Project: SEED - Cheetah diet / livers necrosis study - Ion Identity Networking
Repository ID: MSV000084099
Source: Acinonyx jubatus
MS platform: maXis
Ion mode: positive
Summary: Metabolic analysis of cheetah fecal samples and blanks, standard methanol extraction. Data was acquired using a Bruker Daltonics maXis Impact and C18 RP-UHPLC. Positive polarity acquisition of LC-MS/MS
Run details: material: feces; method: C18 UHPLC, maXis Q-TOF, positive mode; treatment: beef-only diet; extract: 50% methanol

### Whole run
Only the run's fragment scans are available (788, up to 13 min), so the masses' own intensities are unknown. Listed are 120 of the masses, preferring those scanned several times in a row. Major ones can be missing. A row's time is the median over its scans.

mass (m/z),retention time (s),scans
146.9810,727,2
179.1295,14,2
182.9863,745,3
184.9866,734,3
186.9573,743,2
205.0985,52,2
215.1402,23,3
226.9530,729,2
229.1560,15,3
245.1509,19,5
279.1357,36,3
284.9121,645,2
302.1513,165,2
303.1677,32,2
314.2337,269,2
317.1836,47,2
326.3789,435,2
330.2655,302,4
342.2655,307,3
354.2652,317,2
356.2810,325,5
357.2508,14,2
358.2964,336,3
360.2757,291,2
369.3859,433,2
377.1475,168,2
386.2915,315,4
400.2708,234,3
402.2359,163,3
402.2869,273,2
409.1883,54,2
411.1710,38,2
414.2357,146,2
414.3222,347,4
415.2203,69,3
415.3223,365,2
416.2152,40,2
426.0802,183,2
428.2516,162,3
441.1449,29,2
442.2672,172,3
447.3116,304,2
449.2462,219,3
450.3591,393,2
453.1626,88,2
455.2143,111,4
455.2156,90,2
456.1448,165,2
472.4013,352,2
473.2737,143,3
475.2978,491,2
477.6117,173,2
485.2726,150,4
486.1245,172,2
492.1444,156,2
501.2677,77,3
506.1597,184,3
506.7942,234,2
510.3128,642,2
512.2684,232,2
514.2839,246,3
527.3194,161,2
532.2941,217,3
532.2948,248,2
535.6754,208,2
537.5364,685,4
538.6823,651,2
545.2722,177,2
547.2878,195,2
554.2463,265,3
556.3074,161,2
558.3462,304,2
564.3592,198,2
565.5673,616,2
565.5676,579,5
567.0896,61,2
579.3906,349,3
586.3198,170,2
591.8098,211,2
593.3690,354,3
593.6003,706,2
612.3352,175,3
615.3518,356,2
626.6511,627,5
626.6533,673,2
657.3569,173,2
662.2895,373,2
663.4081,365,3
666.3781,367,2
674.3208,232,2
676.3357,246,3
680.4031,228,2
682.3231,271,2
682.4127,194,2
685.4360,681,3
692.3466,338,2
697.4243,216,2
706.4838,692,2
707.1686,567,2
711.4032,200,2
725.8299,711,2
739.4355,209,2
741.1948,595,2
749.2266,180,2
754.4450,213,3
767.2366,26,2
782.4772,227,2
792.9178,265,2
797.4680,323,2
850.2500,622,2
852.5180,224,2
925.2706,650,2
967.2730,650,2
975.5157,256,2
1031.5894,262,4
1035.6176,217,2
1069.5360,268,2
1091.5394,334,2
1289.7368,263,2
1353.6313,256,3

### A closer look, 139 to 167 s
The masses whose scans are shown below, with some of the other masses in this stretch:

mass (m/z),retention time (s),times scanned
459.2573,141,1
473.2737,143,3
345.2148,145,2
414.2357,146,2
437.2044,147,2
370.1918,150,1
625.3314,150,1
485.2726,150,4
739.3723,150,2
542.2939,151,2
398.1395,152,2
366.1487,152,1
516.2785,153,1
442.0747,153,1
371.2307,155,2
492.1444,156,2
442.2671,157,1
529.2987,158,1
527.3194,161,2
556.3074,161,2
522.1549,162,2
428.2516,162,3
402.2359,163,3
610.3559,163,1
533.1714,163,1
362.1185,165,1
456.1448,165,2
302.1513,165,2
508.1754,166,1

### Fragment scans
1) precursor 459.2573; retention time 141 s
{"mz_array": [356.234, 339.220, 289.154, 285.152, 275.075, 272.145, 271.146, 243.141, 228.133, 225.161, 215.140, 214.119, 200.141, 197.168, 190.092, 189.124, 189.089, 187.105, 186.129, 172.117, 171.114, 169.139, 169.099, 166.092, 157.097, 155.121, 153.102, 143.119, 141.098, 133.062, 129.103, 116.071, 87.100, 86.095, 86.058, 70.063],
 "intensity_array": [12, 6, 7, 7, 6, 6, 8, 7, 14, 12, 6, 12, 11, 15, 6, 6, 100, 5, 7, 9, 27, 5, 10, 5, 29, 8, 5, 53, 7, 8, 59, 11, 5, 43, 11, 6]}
Fragments with one fitting formula: 116.071 C5H10NO2+, 86.095 C5H12N+.

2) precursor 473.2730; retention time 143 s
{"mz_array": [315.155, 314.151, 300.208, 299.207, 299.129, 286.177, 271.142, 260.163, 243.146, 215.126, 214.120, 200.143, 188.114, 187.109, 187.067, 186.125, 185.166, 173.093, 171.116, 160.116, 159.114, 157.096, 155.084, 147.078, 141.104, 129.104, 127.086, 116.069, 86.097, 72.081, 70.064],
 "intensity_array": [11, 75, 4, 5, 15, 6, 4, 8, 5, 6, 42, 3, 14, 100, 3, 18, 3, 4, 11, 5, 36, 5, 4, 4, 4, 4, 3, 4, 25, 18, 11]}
Fragments with one fitting formula: 86.097 C5H12N+, 72.081 C4H10N+, 70.064 C4H8N+.

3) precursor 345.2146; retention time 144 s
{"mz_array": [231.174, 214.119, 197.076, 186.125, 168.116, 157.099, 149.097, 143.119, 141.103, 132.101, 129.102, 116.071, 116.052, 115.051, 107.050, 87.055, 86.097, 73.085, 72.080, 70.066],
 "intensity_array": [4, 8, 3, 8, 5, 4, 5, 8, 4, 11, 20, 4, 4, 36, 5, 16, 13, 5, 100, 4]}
Ion C15H29N4O5+, likely [M+H]+ of C15H28N4O5; structure open. Confidence 0.90.
Fragment ions:
- m/z 72.080 C4H10N+
- m/z 86.097 C5H12N+
- m/z 87.055 C3H7N2O+
- m/z 107.050 C7H7O+
- m/z 115.051 C4H7N2O2+
- m/z 129.102 C6H13N2O+
- m/z 141.103 C7H13N2O+
- m/z 143.119 C7H15N2O+
- m/z 149.097 C10H13O+
- m/z 157.099 C7H13N2O2+
- m/z 186.125 C8H16N3O2+
- m/z 214.119 C9H16N3O3+
Candidates for C15H28N4O5 [M+H]+, with the chance of each:
- Val-Asn-Ile, CCC(C)C(NC(=O)C(CC(N)=O)NC(=O)C(N)C(C)C)C(=O)O 0.17
- Val-Asn-Leu, CC(C)CC(NC(=O)C(CC(N)=O)NC(=O)C(N)C(C)C)C(=O)O 0.14
- something else 0.69

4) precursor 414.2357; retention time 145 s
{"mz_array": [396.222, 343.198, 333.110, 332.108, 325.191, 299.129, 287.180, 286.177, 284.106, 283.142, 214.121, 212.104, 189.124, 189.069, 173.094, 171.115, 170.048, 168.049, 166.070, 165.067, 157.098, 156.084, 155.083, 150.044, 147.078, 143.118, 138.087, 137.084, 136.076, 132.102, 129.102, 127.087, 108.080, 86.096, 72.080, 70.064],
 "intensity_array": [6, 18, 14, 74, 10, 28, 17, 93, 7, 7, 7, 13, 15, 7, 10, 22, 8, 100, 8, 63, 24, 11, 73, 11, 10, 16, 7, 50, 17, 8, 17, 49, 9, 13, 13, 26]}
Best ion formula, uncertain: C18H32N5O6+. This scan alone may not settle the call. Confidence 0.70.
Fragment ions:
- m/z 70.064 C4H8N+
- m/z 72.080 C4H10N+
- m/z 86.096 C5H12N+
- m/z 108.080 C7H10N+
- m/z 127.087 C6H11N2O+
- m/z 132.102 C6H14NO2+
- m/z 136.076 C8H10NO+
- m/z 137.084 C6H9N4+
- m/z 143.118 C7H15N2O+
- m/z 147.078 C5H11N2O3+
- m/z 155.083 C7H11N2O2+
- m/z 157.098 C7H13N2O2+
- m/z 165.067 C8H9N2O2+
- m/z 171.115 C8H15N2O2+
- m/z 173.094 C7H13N2O3+
- m/z 189.069 C15H9+
- m/z 189.124 C8H17N2O3+
- m/z 212.104 C9H14N3O3+
- m/z 283.142 C12H19N4O4+
- m/z 286.177 C13H24N3O4+
- m/z 325.191 C15H25N4O4+ (loss of C3H7NO2)
- m/z 343.198 C15H27N4O5+ (loss of C3H5NO)
- m/z 396.222 C18H30N5O5+ (loss of H2O)

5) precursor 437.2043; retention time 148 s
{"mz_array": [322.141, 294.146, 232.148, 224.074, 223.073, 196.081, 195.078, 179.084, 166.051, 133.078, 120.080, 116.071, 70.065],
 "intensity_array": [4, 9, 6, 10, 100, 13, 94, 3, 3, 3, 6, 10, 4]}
Best ion formula, uncertain: C20H29N4O7+. Confidence 0.58.
Fragment ions:
- m/z 116.071 C5H10NO2+
- m/z 120.080 C8H10N+
- m/z 195.078 C9H11N2O3+
- m/z 223.073 C10H11N2O4+
- m/z 294.146 C14H20N3O4+

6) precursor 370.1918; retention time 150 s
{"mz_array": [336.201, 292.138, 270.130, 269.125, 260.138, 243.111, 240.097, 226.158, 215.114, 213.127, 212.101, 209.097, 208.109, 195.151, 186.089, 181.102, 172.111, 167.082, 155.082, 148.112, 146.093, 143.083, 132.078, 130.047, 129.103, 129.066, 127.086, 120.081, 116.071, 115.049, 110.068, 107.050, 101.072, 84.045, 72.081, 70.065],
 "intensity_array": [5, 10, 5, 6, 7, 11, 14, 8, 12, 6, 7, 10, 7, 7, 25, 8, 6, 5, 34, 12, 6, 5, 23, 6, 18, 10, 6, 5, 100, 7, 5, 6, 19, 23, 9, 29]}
Fragments with one fitting formula: 116.071 C5H10NO2+, 101.072 C4H9N2O+, 72.081 C4H10N+, 70.065 C4H8N+.

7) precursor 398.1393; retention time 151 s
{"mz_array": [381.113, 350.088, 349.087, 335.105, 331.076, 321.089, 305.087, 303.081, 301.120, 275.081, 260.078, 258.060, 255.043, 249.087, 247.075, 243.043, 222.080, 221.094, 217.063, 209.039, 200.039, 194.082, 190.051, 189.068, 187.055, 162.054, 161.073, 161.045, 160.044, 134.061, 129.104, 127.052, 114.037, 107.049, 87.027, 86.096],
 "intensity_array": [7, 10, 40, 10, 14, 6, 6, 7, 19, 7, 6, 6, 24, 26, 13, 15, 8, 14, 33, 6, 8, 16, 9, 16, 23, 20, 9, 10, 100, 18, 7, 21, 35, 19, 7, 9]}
Best ion formula, uncertain: C17H24N3O6S+. Confidence 0.70.
Fragment ions:
- m/z 86.096 C5H12N+
- m/z 87.027 C4H7S+
- m/z 107.049 C7H7O+
- m/z 114.037 C5H8NS+
- m/z 127.052 C5H7N2O2+
- m/z 129.104 C6H13N2O+
- m/z 134.061 C8H8NO+
- m/z 160.044 C6H10NO2S+
- m/z 161.073 C9H9N2O+
- m/z 190.051 C10H8NO3+
- m/z 194.082 C10H12NO3+
- m/z 200.039 C8H10NO3S+
- m/z 217.063 C11H9N2O3+
- m/z 222.080 C8H16NO4S+
- m/z 243.043 C9H11N2O4S+
- m/z 247.075 C9H15N2O4S+
- m/z 249.087 C12H13N2O4+
- m/z 255.043 C10H11N2O4S+
- m/z 258.060 C14H12NO2S+
- m/z 260.078 C14H14NO2S+
- m/z 303.081 C15H15N2O3S+
- m/z 305.087 C16H17O4S+ (loss of CH7N3O2)
- m/z 321.089 C15H17N2O4S+ (loss of C2H7NO2)
- m/z 331.076 C16H15N2O4S+
- m/z 335.105 C16H19N2O4S+ (loss of CH5NO2)
- m/z 349.087 C16H17N2O5S+
- m/z 381.113 C17H21N2O6S+ (loss of NH3)

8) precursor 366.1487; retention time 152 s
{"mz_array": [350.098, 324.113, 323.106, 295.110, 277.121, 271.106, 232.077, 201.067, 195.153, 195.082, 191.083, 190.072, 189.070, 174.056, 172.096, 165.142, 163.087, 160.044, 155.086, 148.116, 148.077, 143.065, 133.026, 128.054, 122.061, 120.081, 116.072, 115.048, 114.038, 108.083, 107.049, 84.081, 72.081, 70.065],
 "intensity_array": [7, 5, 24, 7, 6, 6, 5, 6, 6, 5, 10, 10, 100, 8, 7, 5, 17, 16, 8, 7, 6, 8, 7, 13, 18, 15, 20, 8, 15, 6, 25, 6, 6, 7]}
Fragments with one fitting formula: 116.072 C5H10NO2+, 108.083 C7H10N+, 84.081 C5H10N+, 72.081 C4H10N+, 70.065 C4H8N+. Candidate ion formulas, none certain: C17H24N3O4S+ 0.29.

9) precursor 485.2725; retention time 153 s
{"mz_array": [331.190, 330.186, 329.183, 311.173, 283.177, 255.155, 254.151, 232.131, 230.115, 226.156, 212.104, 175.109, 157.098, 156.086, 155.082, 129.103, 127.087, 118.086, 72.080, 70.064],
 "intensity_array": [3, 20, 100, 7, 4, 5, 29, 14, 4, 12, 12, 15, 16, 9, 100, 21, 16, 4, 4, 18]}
Ion C21H37N6O7+, likely [M+H]+ of C21H36N6O7; structure open. Confidence 0.80.
Fragment ions:
- m/z 70.064 C4H8N+
- m/z 72.080 C4H10N+
- m/z 118.086 C5H12NO2+
- m/z 127.087 C6H11N2O+
- m/z 129.103 C6H13N2O+
- m/z 155.082 C7H11N2O2+
- m/z 157.098 C7H13N2O2+
- m/z 175.109 C7H15N2O3+
- m/z 212.104 C9H14N3O3+
- m/z 226.156 C11H20N3O2+
- m/z 230.115 C9H16N3O4+
- m/z 232.131 C9H18N3O4+
- m/z 254.151 C12H20N3O3+
- m/z 311.173 C14H23N4O4+
- m/z 329.183 C14H25N4O5+

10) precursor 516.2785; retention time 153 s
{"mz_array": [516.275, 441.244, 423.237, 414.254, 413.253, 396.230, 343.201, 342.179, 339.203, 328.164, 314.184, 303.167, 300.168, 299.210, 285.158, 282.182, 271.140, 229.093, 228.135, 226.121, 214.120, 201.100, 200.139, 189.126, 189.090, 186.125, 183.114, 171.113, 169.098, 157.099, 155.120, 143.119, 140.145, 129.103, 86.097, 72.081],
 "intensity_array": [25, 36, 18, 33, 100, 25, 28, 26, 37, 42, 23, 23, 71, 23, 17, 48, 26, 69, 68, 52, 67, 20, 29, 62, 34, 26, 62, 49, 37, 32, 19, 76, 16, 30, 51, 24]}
Neutral losses: C2H5NO2 to 441.244. Fragments with one fitting formula: 155.120 C8H15N2O+, 140.145 C9H18N+, 86.097 C5H12N+, 72.081 C4H10N+.

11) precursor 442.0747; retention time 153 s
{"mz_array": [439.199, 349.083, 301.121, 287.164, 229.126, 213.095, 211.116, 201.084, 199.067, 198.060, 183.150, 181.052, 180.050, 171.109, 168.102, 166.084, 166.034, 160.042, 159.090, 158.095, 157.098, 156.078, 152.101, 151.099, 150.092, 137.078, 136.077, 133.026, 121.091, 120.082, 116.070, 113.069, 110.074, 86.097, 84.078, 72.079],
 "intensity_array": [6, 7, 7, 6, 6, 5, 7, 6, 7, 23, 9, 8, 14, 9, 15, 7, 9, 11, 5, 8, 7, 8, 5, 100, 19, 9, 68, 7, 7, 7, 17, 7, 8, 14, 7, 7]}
Fragments with one fitting formula: 120.082 C8H10N+, 116.070 C5H10NO2+, 86.097 C5H12N+. Candidate ion formulas, none certain: C17H20N3O7S2+ 0.17.

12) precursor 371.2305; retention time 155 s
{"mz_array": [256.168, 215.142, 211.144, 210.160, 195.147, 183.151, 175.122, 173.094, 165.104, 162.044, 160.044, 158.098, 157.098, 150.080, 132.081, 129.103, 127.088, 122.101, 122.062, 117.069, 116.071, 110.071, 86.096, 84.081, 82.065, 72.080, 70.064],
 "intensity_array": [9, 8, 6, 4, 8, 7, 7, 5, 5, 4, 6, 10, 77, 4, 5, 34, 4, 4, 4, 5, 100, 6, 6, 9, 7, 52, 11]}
Ion C17H31N4O5+, likely [M+H]+ of C17H30N4O5; structure open. Confidence 0.95.
Fragment ions:
- m/z 70.064 C4H8N+
- m/z 72.080 C4H10N+
- m/z 82.065 C5H8N+
- m/z 84.081 C5H10N+
- m/z 86.096 C5H12N+
- m/z 110.071 C5H8N3+
- m/z 116.071 C5H10NO2+
- m/z 117.069 C9H9+
- m/z 122.062 C7H8NO+
- m/z 129.103 C6H13N2O+
- m/z 132.081 C9H10N+
- m/z 157.098 C7H13N2O2+
- m/z 158.098 C11H12N+
- m/z 165.104 C9H13N2O+
- m/z 173.094 C7H13N2O3+
- m/z 175.122 C11H15N2+
- m/z 183.151 C10H19N2O+
- m/z 195.147 C6H19N4O3+
- m/z 211.144 C11H19N2O2+
- m/z 256.168 C12H22N3O3+
Candidates for C17H30N4O5 [M+H]+, with the chance of each:
- CC(C)C(N)C(=O)NCC(=O)NC(C(=O)N1CCCC1C(=O)O)C(C)C (in silico) 0.16
- CC(C)C(NC(=O)CN)C(=O)NC(C(=O)N1CCCC1C(=O)O)C(C)C (in silico) 0.04
- something else 0.80

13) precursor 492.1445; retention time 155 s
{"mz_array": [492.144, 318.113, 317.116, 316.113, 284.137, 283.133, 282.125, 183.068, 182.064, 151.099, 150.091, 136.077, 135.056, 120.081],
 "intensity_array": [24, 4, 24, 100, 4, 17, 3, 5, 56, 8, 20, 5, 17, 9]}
Best ion formula, uncertain: C22H26N3O8S+. Confidence 0.70.
Fragment ions:
- m/z 120.081 C8H10N+
- m/z 135.056 C7H7N2O+
- m/z 136.077 C8H10NO+
- m/z 150.091 C9H12NO+
- m/z 182.064 C9H12NOS+
- m/z 316.113 C16H18N3O2S+
- m/z 492.144 C22H26N3O8S+ (precursor)
Candidates for C22H25N3O8S [M+H]+, with the chance of each:
- COc1c(C)cnc(CSc2nc3ccc(OC4OC(C(=O)O)C(O)C(O)C4O)cc3[nH]2)c1C (in silico) 0.17
- something else 0.83

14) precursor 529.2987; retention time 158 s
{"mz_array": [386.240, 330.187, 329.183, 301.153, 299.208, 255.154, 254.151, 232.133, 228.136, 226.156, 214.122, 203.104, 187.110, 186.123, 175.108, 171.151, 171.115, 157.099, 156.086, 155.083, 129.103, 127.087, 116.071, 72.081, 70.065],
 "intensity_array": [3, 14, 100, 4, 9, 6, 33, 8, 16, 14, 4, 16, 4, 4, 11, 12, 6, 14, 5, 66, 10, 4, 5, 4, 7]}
Fragments with one fitting formula: 116.071 C5H10NO2+, 70.065 C4H8N+.

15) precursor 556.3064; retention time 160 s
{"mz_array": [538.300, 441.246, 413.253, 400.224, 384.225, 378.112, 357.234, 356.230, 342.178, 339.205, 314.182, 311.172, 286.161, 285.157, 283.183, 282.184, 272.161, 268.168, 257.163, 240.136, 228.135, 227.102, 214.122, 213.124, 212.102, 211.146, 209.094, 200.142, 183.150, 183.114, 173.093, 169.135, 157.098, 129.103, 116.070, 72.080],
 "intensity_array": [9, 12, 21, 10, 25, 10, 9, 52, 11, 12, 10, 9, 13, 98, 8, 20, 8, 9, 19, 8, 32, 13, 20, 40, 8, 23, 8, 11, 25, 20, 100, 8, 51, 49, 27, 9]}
Best ion formula, uncertain: C24H42N7O8+. This scan alone may not settle the call. Confidence 0.72.
Fragment ions:
- m/z 72.080 C4H10N+
- m/z 116.070 C5H10NO2+
- m/z 129.103 C6H13N2O+
- m/z 157.098 C7H13N2O2+
- m/z 169.135 C9H17N2O+
- m/z 173.093 C7H13N2O3+
- m/z 183.114 C9H15N2O2+
- m/z 183.150 C10H19N2O+
- m/z 209.094 C10H13N2O3+
- m/z 211.146 C11H19N2O2+
- m/z 213.124 C10H17N2O3+
- m/z 227.102 C10H15N2O4+
- m/z 228.135 C10H18N3O3+
- m/z 240.136 C11H18N3O3+
- m/z 257.163 C11H21N4O3+
- m/z 283.183 C18H23N2O+
- m/z 538.300 C24H40N7O7+ (loss of H2O)

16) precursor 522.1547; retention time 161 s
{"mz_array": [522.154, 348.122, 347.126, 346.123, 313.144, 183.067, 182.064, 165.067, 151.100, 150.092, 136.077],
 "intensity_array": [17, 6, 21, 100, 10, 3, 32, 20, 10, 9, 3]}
Ion C23H28N3O9S+, likely [M+H]+ of C23H27N3O9S; structure open. Confidence 0.77. Class: Organooxygen compounds.
Fragment ions:
- m/z 150.092 C9H12NO+
- m/z 165.067 C8H9N2O2+
- m/z 182.064 C9H12NOS+
- m/z 346.123 C17H20N3O3S+
- m/z 522.154 C23H28N3O9S+ (precursor)

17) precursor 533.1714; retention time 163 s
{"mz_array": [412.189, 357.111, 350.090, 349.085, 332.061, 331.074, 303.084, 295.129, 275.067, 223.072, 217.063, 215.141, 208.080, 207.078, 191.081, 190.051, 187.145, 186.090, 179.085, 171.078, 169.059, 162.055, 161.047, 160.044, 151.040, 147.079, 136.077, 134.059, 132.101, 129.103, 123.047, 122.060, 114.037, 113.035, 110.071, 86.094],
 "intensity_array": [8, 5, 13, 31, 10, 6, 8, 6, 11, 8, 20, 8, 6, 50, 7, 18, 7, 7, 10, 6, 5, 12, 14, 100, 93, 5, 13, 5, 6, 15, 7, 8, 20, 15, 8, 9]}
Ion C24H29N4O8S+, likely [M+H]+ of C24H28N4O8S; structure open. Confidence 0.78.
Fragment ions:
- m/z 110.071 C5H8N3+
- m/z 113.035 C4H5N2O2+
- m/z 114.037 C5H8NS+
- m/z 122.060 C7H8NO+
- m/z 123.047 C4H11O2S+
- m/z 129.103 C6H13N2O+
- m/z 136.077 C8H10NO+
- m/z 151.040 C8H7O3+
- m/z 160.044 C6H10NO2S+
- m/z 162.055 C9H8NO2+
- m/z 171.078 C7H11N2O3+
- m/z 187.145 C9H19N2O2+
- m/z 190.051 C10H8NO3+
- m/z 191.081 C10H11N2O2+
- m/z 207.078 C10H11N2O3+
- m/z 215.141 C10H19N2O3+
- m/z 223.072 C10H11N2O4+
- m/z 332.061 C16H14NO5S+
- m/z 412.189 C22H26N3O5+
Candidates for C24H28N4O8S [M+H]+, with the chance of each:
- CC1(C)SC(C(NC(=O)C(N)c2ccc(O)cc2)C(=O)NC(C(=O)O)c2ccc(O)cc2)NC1C(=O)O (in silico) 0.21
- something else 0.79

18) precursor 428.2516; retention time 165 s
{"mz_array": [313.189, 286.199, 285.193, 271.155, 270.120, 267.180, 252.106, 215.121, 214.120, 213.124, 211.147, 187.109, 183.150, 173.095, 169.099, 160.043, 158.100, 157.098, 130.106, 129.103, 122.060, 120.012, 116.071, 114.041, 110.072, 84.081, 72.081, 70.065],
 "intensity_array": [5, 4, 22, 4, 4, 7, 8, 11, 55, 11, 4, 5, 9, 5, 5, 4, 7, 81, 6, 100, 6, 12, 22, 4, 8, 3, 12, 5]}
[M+H]+ of C19H33N5O6; a weak lead is CC(C)C(NC(=O)CN)C(=O)NCC(=O)NC(C(=O)N1CCCC1C(=O)O)C(C)C or something close to it. Confidence 0.59.
Fragment ions:
- m/z 70.065 C4H8N+
- m/z 72.081 C4H10N+
- m/z 110.072 C5H8N3+
- m/z 116.071 C5H10NO2+
- m/z 122.060 C7H8NO+
- m/z 129.103 C6H13N2O+
- m/z 157.098 C7H13N2O2+
- m/z 169.099 C8H13N2O2+
- m/z 183.150 C10H19N2O+
- m/z 187.109 C8H15N2O3+
- m/z 213.124 C10H17N2O3+
- m/z 214.120 C9H16N3O3+
- m/z 270.120 C10H16N5O4+
- m/z 285.193 C13H25N4O3+
- m/z 313.189 C14H25N4O4+

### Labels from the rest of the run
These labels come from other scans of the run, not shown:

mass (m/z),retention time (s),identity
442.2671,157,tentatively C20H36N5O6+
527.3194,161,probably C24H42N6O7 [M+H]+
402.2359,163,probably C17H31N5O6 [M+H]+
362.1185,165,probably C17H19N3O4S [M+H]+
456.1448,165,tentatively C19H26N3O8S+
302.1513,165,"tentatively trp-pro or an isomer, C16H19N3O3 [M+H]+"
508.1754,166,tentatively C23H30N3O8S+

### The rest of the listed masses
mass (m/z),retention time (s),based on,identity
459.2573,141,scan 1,no label
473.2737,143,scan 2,no label
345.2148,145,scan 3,probably C15H28N4O5 [M+H]+
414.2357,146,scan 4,tentatively C18H32N5O6+
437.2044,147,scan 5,tentatively C20H29N4O7+
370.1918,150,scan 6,no label
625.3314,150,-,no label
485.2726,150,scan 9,probably C21H36N6O7 [M+H]+
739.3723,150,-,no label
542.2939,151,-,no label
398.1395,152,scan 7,tentatively C17H24N3O6S+
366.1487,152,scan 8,no label
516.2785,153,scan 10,no label
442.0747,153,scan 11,no label
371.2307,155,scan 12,probably C17H30N4O5 [M+H]+
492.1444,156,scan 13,tentatively C22H26N3O8S+
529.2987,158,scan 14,no label
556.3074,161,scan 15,tentatively C24H42N7O8+
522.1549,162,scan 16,probably C23H27N3O9S [M+H]+
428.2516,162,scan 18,"tentatively CC(C)C(NC(=O)CN)C(=O)NCC(=O)NC(C(=O)N1CCCC1C(=O)O)C(C)C or an isomer, C19H33N5O6 [M+H]+"
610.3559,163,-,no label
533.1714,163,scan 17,probably C24H28N4O8S [M+H]+